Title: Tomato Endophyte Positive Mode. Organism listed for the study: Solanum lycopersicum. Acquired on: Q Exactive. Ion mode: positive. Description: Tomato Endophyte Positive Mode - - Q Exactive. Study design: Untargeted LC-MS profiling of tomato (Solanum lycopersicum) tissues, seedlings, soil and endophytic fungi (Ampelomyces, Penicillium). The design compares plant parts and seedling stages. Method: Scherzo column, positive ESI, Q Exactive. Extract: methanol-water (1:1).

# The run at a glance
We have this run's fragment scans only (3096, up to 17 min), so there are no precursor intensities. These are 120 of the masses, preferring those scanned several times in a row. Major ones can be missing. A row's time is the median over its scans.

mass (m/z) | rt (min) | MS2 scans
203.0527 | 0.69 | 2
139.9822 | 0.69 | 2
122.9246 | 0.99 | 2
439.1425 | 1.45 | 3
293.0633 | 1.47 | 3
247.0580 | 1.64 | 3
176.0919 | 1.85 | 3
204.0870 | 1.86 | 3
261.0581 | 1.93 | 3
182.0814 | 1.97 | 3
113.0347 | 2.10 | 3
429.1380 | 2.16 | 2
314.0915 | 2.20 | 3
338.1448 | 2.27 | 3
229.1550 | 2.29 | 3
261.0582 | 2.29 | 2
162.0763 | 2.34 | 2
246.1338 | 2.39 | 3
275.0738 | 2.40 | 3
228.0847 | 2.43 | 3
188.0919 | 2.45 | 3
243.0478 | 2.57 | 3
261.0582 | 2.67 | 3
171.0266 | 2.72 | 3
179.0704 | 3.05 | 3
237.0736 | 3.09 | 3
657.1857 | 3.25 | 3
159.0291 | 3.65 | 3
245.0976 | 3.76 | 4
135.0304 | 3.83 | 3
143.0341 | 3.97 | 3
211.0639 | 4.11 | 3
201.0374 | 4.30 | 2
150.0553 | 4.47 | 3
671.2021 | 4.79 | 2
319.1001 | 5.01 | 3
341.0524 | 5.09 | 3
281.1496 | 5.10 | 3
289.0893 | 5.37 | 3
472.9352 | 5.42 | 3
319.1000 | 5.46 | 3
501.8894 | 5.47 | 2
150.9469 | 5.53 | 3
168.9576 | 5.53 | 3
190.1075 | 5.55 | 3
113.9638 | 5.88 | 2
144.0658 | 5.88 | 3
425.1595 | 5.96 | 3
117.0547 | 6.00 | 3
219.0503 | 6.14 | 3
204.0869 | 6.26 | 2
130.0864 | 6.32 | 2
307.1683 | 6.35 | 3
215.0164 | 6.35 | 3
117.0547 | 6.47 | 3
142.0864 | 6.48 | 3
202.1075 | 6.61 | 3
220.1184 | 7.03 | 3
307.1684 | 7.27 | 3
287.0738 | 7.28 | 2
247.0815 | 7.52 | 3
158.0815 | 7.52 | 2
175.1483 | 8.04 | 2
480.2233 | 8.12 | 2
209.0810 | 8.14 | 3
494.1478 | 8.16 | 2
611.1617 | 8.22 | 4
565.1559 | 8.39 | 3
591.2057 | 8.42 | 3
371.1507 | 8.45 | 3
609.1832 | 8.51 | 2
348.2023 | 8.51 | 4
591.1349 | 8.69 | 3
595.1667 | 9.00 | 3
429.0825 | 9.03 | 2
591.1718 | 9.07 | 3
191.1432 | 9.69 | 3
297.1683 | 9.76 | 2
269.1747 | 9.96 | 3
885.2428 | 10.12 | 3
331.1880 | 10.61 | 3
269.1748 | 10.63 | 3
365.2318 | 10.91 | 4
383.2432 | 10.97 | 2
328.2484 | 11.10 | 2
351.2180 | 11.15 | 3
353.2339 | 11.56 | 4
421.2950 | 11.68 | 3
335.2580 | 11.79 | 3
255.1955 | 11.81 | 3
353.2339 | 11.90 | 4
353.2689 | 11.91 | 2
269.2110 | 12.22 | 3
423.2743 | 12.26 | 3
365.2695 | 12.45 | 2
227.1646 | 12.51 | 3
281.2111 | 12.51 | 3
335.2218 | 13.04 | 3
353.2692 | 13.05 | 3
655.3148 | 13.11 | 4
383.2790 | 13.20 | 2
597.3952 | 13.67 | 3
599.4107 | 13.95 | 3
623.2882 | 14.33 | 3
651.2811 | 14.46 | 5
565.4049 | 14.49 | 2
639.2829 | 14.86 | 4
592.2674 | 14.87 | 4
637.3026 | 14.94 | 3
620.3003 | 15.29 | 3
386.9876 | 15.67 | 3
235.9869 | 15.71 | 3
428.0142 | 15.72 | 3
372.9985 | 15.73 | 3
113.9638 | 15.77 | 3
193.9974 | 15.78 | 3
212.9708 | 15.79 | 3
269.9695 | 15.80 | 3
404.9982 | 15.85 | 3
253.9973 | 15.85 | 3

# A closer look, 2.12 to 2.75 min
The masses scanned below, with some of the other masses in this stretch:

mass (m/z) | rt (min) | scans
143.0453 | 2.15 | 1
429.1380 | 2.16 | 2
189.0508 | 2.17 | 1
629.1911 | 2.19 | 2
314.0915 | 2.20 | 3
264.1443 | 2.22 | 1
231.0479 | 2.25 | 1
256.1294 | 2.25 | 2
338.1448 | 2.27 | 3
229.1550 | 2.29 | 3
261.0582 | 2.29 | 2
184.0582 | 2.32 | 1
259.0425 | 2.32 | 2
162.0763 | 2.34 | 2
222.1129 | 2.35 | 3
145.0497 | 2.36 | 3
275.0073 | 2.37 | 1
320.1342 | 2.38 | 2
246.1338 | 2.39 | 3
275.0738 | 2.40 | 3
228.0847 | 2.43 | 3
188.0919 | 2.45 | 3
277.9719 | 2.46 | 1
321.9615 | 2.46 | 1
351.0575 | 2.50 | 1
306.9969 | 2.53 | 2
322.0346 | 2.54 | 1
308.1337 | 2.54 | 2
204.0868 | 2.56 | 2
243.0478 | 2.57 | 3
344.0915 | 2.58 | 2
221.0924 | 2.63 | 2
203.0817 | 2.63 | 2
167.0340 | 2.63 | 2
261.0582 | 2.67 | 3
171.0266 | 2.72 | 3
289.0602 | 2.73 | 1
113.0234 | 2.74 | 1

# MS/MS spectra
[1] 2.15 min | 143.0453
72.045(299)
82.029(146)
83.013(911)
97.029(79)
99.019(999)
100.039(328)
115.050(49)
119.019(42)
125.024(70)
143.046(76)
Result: The ion is C5H7N2O3+. Possibly formed in the source. Estimated probability 1.00.
Fragment ions:
- 72.045 C3H6NO+
- 82.029 C4H4NO+
- 83.013 C4H3O2+
- 99.019 C3H3N2O2+
- 100.039 C4H6NO2+
- 115.050 C4H7N2O2+
- 143.046 C5H7N2O3+ (precursor)

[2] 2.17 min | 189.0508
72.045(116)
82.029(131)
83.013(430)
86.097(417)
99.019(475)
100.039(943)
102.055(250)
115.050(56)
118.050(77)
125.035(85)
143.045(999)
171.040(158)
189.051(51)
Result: Ion C6H9N2O5+, likely [M+H]+ of C6H8N2O5; structure open. Estimated probability 0.83.
Fragment ions:
- 72.045 C3H6NO+
- 82.029 C4H4NO+
- 83.013 C4H3O2+
- 99.019 C3H3N2O2+
- 100.039 C4H6NO2+
- 102.055 C4H8NO2+
- 115.050 C4H7N2O2+
- 118.050 C4H8NO3+
- 125.035 C5H5N2O2+
- 143.045 C5H7N2O3+
- 171.040 C6H7N2O4+
- 189.051 C6H9N2O5+ (precursor)
Structure candidates for C6H8N2O5 [M+H]+, most likely first:
- O=C1NC(=O)C(CC(O)C(=O)O)N1 (in silico): 18%
- none of these: 82%

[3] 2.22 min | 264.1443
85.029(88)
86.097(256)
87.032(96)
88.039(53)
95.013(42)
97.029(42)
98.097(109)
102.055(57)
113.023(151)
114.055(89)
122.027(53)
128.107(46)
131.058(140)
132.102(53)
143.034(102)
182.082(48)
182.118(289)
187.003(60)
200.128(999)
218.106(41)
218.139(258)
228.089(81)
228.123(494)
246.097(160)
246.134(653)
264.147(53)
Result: Ion C11H22NO6+, likely [M+H]+ of C11H21NO6; structure open. Estimated probability 0.95. Likely class: Carboxylic acids and derivatives.
Fragment ions:
- 85.029 C4H5O2+
- 86.097 C5H12N+
- 88.039 C3H6NO2+
- 95.013 C5H3O2+
- 97.029 C5H5O2+
- 98.097 C6H12N+
- 102.055 C4H8NO2+
- 113.023 C5H5O3+
- 114.055 C5H8NO2+
- 128.107 C7H14NO+
- 132.102 C6H14NO2+
- 143.034 C6H7O4+
- 182.082 C9H12NO3+
- 182.118 C10H16NO2+
- 200.128 C10H18NO3+
- 218.139 C10H20NO4+
- 228.123 C11H18NO4+
- 246.134 C11H20NO5+
- 264.147 C11H22NO6+ (precursor)
Structure candidates for C11H21NO6 [M+H]+, most likely first:
- CC(C)CC(NCC(=O)C(O)C(O)CO)C(=O)O: 42%
- CC(C)CC(NCC1(O)OCC(O)C1O)C(=O)O (in silico): 6%
- CCC(C)C(NCC(=O)C(O)C(O)CO)C(=O)O: 4%
- none of these: 48%

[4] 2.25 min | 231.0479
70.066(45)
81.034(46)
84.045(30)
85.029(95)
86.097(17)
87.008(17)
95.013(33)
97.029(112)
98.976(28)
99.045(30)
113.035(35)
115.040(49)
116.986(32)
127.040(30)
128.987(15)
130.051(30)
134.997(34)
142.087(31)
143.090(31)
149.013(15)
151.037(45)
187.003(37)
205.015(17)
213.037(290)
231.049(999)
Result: Mass differences fit H2O to 213.037. Low-mass fragments fit 115.040 C5H7O3+, 113.035 C4H5N2O2+, 99.045 C5H7O2+, 95.013 C5H3O2+, 87.008 C3H3O3+, 85.029 C4H5O2+, 84.045 C4H6NO+, 81.034 C5H5O+. Formula: undetermined. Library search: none.

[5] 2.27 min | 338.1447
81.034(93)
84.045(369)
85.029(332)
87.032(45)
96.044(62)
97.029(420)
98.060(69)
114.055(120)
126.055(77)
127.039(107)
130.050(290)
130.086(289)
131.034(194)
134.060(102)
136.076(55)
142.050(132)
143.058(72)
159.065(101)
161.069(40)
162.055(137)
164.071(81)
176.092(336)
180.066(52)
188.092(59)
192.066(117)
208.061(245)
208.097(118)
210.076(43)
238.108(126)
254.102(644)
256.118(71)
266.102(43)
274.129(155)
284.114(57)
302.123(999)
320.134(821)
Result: Ion C13H24NO9+, likely [M+H]+ of C13H23NO9; structure open. Estimated probability 0.99. Likely class: Carboxylic acids and derivatives.
Fragment ions:
- 81.034 C5H5O+
- 84.045 C4H6NO+
- 85.029 C4H5O2+
- 96.044 C5H6NO+
- 97.029 C5H5O2+
- 98.060 C5H8NO+
- 114.055 C5H8NO2+
- 126.055 C6H8NO2+
- 127.039 C6H7O3+
- 130.050 C5H8NO3+
- 130.086 C6H12NO2+
- 131.034 C5H7O4+
- 134.060 C8H8NO+
- 136.076 C8H10NO+
- 142.050 C6H8NO3+
- 159.065 C7H11O4+
- 162.055 C9H8NO2+
- 164.071 C9H10NO2+
- 176.092 C7H14NO4+
- 180.066 C9H10NO3+
- 188.092 C8H14NO4+
- 192.066 C10H10NO3+
- 208.061 C10H10NO4+
- 208.097 C11H14NO3+
- 210.076 C10H12NO4+
- 238.108 C12H16NO4+
- 254.102 C12H16NO5+
- 256.118 C12H18NO5+
- 266.102 C13H16NO5+
- 274.129 C12H20NO6+
- 284.114 C13H18NO6+
- 302.123 C13H20NO7+
- 320.134 C13H22NO8+
Structure candidates for C13H23NO9 [M+H]+, most likely first:
- CCOC(=O)CCC(NCC(=O)C(O)C(O)C(O)CO)C(=O)O (in silico): 15%
- none of these: 85%

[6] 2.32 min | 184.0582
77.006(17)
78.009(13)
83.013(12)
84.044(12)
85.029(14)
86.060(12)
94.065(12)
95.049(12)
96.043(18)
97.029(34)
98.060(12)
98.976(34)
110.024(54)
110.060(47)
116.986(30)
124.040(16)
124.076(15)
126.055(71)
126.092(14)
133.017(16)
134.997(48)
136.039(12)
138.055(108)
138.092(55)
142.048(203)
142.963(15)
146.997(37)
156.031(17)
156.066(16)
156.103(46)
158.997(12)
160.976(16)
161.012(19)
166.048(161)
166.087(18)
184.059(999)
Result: Ion C6H11NNaO4+, likely [M+Na]+ of C6H11NO4; structure open. Estimated probability 0.97.
Fragment ions:
- 83.013 C4H3O2+
- 84.044 C4H6NO+
- 85.029 C4H5O2+
- 86.060 C4H8NO+
- 95.049 C6H7O+
- 96.043 C3H7NNaO+
- 97.029 C5H5O2+
- 98.060 C5H8NO+
- 110.024 C5H4NO2+
- 110.060 C6H8NO+
- 124.040 C6H6NO2+
- 126.055 C6H8NO2+
- 142.048 C4H9NNaO3+
- 166.048 C6H9NNaO3+
- 184.059 C6H11NNaO4+ (precursor)

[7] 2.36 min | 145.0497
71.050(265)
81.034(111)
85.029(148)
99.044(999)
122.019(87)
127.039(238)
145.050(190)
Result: The ion is C6H9O4+. Estimated probability 1.00.
Fragment ions:
- 71.050 C4H7O+
- 81.034 C5H5O+
- 85.029 C4H5O2+
- 99.044 C5H7O2+
- 127.039 C6H7O3+
- 145.050 C6H9O4+ (precursor)

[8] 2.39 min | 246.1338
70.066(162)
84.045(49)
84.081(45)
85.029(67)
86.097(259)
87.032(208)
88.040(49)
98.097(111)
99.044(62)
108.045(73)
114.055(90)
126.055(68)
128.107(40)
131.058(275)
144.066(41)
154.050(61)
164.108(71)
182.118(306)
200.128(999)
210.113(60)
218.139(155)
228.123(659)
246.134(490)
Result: The ion is C11H20NO5+. Estimated probability 1.00. Likely class: Carboxylic acids and derivatives.
Fragment ions:
- 70.066 C4H8N+
- 84.045 C4H6NO+
- 84.081 C5H10N+
- 85.029 C4H5O2+
- 86.097 C5H12N+
- 88.040 C3H6NO2+
- 98.097 C6H12N+
- 99.044 C5H7O2+
- 108.045 C6H6NO+
- 114.055 C5H8NO2+
- 126.055 C6H8NO2+
- 128.107 C7H14NO+
- 144.066 C6H10NO3+
- 164.108 C10H14NO+
- 182.118 C10H16NO2+
- 200.128 C10H18NO3+
- 210.113 C11H16NO3+
- 218.139 C10H20NO4+
- 228.123 C11H18NO4+
- 246.134 C11H20NO5+ (precursor)

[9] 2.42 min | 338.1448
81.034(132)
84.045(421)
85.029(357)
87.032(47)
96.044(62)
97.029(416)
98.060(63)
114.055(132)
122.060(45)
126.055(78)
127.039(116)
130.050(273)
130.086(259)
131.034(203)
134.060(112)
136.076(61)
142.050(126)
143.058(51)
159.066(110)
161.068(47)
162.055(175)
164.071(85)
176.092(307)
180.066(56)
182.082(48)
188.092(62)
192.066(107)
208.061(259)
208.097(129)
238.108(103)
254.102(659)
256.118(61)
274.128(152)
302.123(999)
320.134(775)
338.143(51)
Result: Ion C13H24NO9+, likely [M+H]+ of C13H23NO9; structure open. Estimated probability 0.99. Likely class: Carboxylic acids and derivatives.
Fragment ions:
- 81.034 C5H5O+
- 84.045 C4H6NO+
- 85.029 C4H5O2+
- 96.044 C5H6NO+
- 97.029 C5H5O2+
- 98.060 C5H8NO+
- 114.055 C5H8NO2+
- 122.060 C7H8NO+
- 126.055 C6H8NO2+
- 127.039 C6H7O3+
- 130.050 C5H8NO3+
- 130.086 C6H12NO2+
- 131.034 C5H7O4+
- 134.060 C8H8NO+
- 136.076 C8H10NO+
- 142.050 C6H8NO3+
- 159.066 C7H11O4+
- 162.055 C9H8NO2+
- 164.071 C9H10NO2+
- 176.092 C7H14NO4+
- 180.066 C9H10NO3+
- 182.082 C9H12NO3+
- 188.092 C8H14NO4+
- 192.066 C10H10NO3+
- 208.061 C10H10NO4+
- 208.097 C11H14NO3+
- 238.108 C12H16NO4+
- 254.102 C12H16NO5+
- 256.118 C12H18NO5+
- 274.128 C12H20NO6+
- 302.123 C13H20NO7+
- 320.134 C13H22NO8+
- 338.143 C13H24NO9+ (precursor)
Structure candidates for C13H23NO9 [M+H]+, most likely first:
- CCOC(=O)CCC(NCC(=O)C(O)C(O)C(O)CO)C(=O)O (in silico): 15%
- none of these: 85%

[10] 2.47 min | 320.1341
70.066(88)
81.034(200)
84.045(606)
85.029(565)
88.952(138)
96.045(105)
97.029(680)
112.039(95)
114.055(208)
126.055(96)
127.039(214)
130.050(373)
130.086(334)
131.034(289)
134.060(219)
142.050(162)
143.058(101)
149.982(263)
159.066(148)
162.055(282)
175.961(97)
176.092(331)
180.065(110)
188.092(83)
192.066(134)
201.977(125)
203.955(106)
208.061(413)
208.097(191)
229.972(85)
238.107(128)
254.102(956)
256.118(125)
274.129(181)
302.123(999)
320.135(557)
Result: The ion is C13H22NO8+. Estimated probability 0.99.
Fragment ions:
- 70.066 C4H8N+
- 81.034 C5H5O+
- 84.045 C4H6NO+
- 85.029 C4H5O2+
- 96.045 C5H6NO+
- 97.029 C5H5O2+
- 112.039 C5H6NO2+
- 114.055 C5H8NO2+
- 126.055 C6H8NO2+
- 127.039 C6H7O3+
- 130.050 C5H8NO3+
- 130.086 C6H12NO2+
- 131.034 C5H7O4+
- 134.060 C8H8NO+
- 142.050 C6H8NO3+
- 159.066 C7H11O4+
- 162.055 C9H8NO2+
- 176.092 C7H14NO4+
- 188.092 C8H14NO4+
- 192.066 C10H10NO3+
- 208.061 C10H10NO4+
- 208.097 C11H14NO3+
- 238.107 C12H16NO4+
- 254.102 C12H16NO5+
- 256.118 C12H18NO5+
- 274.129 C12H20NO6+
- 302.123 C13H20NO7+
- 320.135 C13H22NO8+ (precursor)

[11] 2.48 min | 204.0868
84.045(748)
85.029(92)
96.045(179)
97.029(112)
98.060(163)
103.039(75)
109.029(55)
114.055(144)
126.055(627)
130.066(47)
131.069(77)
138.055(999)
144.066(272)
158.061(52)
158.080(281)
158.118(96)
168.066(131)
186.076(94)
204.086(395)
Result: Neutral formula C8H15NO6 ([M+H-H2O]+); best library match N-acetylglucosamine, SMILES CC(=O)NC1C(O)OC(CO)C(O)C1O. Regioisomers cannot be ruled out by MS2. Belongs to Organic oxygen compounds / Organooxygen compounds.
Fragment ions:
- 84.045 C4H6NO+
- 85.029 C4H5O2+
- 96.045 C5H6NO+
- 97.029 C5H5O2+
- 98.060 C5H8NO+
- 103.039 C4H7O3+
- 109.029 C6H5O2+
- 114.055 C5H8NO2+
- 126.055 C6H8NO2+
- 138.055 C7H8NO2+
- 144.066 C6H10NO3+
- 168.066 C8H10NO3+
- 186.076 C8H12NO4+
- 204.086 C8H14NO5+ (precursor)

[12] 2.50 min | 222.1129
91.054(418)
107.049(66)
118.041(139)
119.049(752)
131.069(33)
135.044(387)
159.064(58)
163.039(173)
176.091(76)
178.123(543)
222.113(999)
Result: The ion is C12H16NO3+. Estimated probability 1.00.
Fragment ions:
- 91.054 C7H7+
- 107.049 C7H7O+
- 118.041 C8H6O+•
- 119.049 C8H7O+
- 135.044 C8H7O2+
- 163.039 C9H7O3+
- 178.123 C11H16NO+
- 222.113 C12H16NO3+ (precursor)

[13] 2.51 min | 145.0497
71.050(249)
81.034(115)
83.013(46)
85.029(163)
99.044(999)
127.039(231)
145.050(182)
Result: The ion is C6H9O4+. Estimated probability 1.00.
Fragment ions:
- 71.050 C4H7O+
- 81.034 C5H5O+
- 83.013 C4H3O2+
- 85.029 C4H5O2+
- 99.044 C5H7O2+
- 127.039 C6H7O3+
- 145.050 C6H9O4+ (precursor)

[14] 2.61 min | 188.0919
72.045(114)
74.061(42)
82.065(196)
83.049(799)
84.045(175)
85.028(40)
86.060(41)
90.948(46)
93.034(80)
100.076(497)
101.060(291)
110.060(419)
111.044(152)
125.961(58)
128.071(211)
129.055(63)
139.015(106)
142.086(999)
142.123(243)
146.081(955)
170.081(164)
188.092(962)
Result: The ion is C8H14NO4+. Estimated probability 1.00.
Fragment ions:
- 72.045 C3H6NO+
- 74.061 C3H8NO+
- 82.065 C5H8N+
- 83.049 C5H7O+
- 84.045 C4H6NO+
- 85.028 C4H5O2+
- 86.060 C4H8NO+
- 93.034 C6H5O+
- 100.076 C5H10NO+
- 101.060 C5H9O2+
- 110.060 C6H8NO+
- 111.044 C6H7O2+
- 128.071 C6H10NO2+
- 129.055 C6H9O3+
- 142.086 C7H12NO2+
- 146.081 C6H12NO3+
- 170.081 C8H12NO3+
- 188.092 C8H14NO4+ (precursor)

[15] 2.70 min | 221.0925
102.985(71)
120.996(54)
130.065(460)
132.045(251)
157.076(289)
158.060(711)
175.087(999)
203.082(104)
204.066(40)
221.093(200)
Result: Ion C11H13N2O3+, likely [M+H]+ of C11H12N2O3; structure open. Estimated probability 0.96. Likely class: Indoles and derivatives.
Fragment ions:
- 130.065 C9H8N+
- 132.045 C8H6NO+
- 157.076 C10H9N2+
- 158.060 C10H8NO+
- 175.087 C10H11N2O+
- 203.082 C11H11N2O2+
- 204.066 C11H10NO3+
- 221.093 C11H13N2O3+ (precursor)
Structure candidates for C11H12N2O3 [M+H]+, most likely first:
- Oxindolylalanine, NC(CC1C(=O)Nc2ccccc21)C(=O)O: 38%
- O=C(O)C1CC2c3ccccc3NOC2N1: 4%
- 2-(3-amino-2-oxo-3,4-dihydro-1H-quinolin-4-yl)acetic acid, NC1C(=O)Nc2ccccc2C1CC(=O)O: 4%
- O=C(O)C1CC2(O)c3ccccc3NC2N1: 3%
- none of these: 51%

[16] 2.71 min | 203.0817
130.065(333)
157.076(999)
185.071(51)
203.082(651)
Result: Comes out with scan 15, and together they fit one molecule, C11H12N2O3, as [M+H]+ there and [M+H-H2O]+ here. That would make the ion C11H11N2O2+.
Fragment ions:
- 130.065 C9H8N+
- 157.076 C10H9N2+
- 185.071 C11H9N2O+
- 203.082 C11H11N2O2+ (precursor)
Structure candidates for C11H10N2O2 [M+H]+, most likely first:
- Imino-tryptophan, N=C(Cc1c[nH]c2ccccc12)C(=O)O: 10%
- none of these: 90%

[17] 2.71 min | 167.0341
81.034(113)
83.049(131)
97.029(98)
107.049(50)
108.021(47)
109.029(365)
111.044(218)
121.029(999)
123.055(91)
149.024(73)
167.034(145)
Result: The ion is C8H7O4+. Estimated probability 0.99.
Fragment ions:
- 81.034 C5H5O+
- 83.049 C5H7O+
- 97.029 C5H5O2+
- 109.029 C6H5O2+
- 111.044 C6H7O2+
- 121.029 C7H5O2+
- 149.024 C8H5O3+
- 167.034 C8H7O4+ (precursor)

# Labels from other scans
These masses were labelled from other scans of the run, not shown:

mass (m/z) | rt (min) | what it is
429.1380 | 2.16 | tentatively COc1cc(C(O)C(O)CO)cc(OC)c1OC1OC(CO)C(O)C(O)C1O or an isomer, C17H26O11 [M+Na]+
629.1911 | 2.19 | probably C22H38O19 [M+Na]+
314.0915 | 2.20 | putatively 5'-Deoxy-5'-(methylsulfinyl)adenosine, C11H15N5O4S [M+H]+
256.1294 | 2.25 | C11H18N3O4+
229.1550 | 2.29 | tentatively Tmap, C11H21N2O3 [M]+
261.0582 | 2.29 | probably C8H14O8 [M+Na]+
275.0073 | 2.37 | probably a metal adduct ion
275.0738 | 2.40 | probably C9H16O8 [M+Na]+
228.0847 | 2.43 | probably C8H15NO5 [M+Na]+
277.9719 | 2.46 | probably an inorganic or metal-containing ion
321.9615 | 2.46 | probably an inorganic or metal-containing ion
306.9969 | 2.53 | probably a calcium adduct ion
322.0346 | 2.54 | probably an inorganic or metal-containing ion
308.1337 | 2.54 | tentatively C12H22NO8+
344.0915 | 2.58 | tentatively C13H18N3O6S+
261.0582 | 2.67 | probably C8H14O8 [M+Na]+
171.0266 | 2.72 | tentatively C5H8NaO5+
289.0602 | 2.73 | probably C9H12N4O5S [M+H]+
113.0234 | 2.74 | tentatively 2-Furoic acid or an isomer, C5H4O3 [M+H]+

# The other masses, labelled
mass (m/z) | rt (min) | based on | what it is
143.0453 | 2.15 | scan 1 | C5H7N2O3+
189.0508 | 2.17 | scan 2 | probably C6H8N2O5 [M+H]+
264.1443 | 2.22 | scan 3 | probably C11H21NO6 [M+H]+
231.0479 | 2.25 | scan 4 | not assigned
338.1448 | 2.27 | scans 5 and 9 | probably C13H23NO9 [M+H]+
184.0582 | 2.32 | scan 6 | probably C6H11NO4 [M+Na]+
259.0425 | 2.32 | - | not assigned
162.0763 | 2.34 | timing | probably [M+H]+ of the molecule that gives 184.0582 (C6H11NO4)
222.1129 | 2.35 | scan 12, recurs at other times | C12H16NO3+ (perhaps background, or a peak's tail)
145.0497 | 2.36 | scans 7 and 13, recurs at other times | C6H9O4+ (perhaps background, or a peak's tail)
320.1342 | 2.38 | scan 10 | C13H22NO8+
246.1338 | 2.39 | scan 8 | C11H20NO5+
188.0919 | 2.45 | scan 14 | C8H14NO4+
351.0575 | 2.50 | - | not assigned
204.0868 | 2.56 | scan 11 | putatively N-acetylglucosamine, C8H15NO6 [M+H-H2O]+
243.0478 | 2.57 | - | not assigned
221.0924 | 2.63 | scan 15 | probably C11H12N2O3 [M+H]+
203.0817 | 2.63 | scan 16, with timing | probably [M+H-H2O]+ of the molecule that gives 221.0924 (C11H12N2O3)
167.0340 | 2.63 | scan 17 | C8H7O4+

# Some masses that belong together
- At 2.32 min, 2 masses probably come from one molecule, C6H11NO4: 184.0582 [M+Na]+ and 162.0763 [M+H]+.
- At 2.63 min, 2 masses probably come from one molecule, C11H12N2O3: 221.0924 [M+H]+ and 203.0817 [M+H-H2O]+.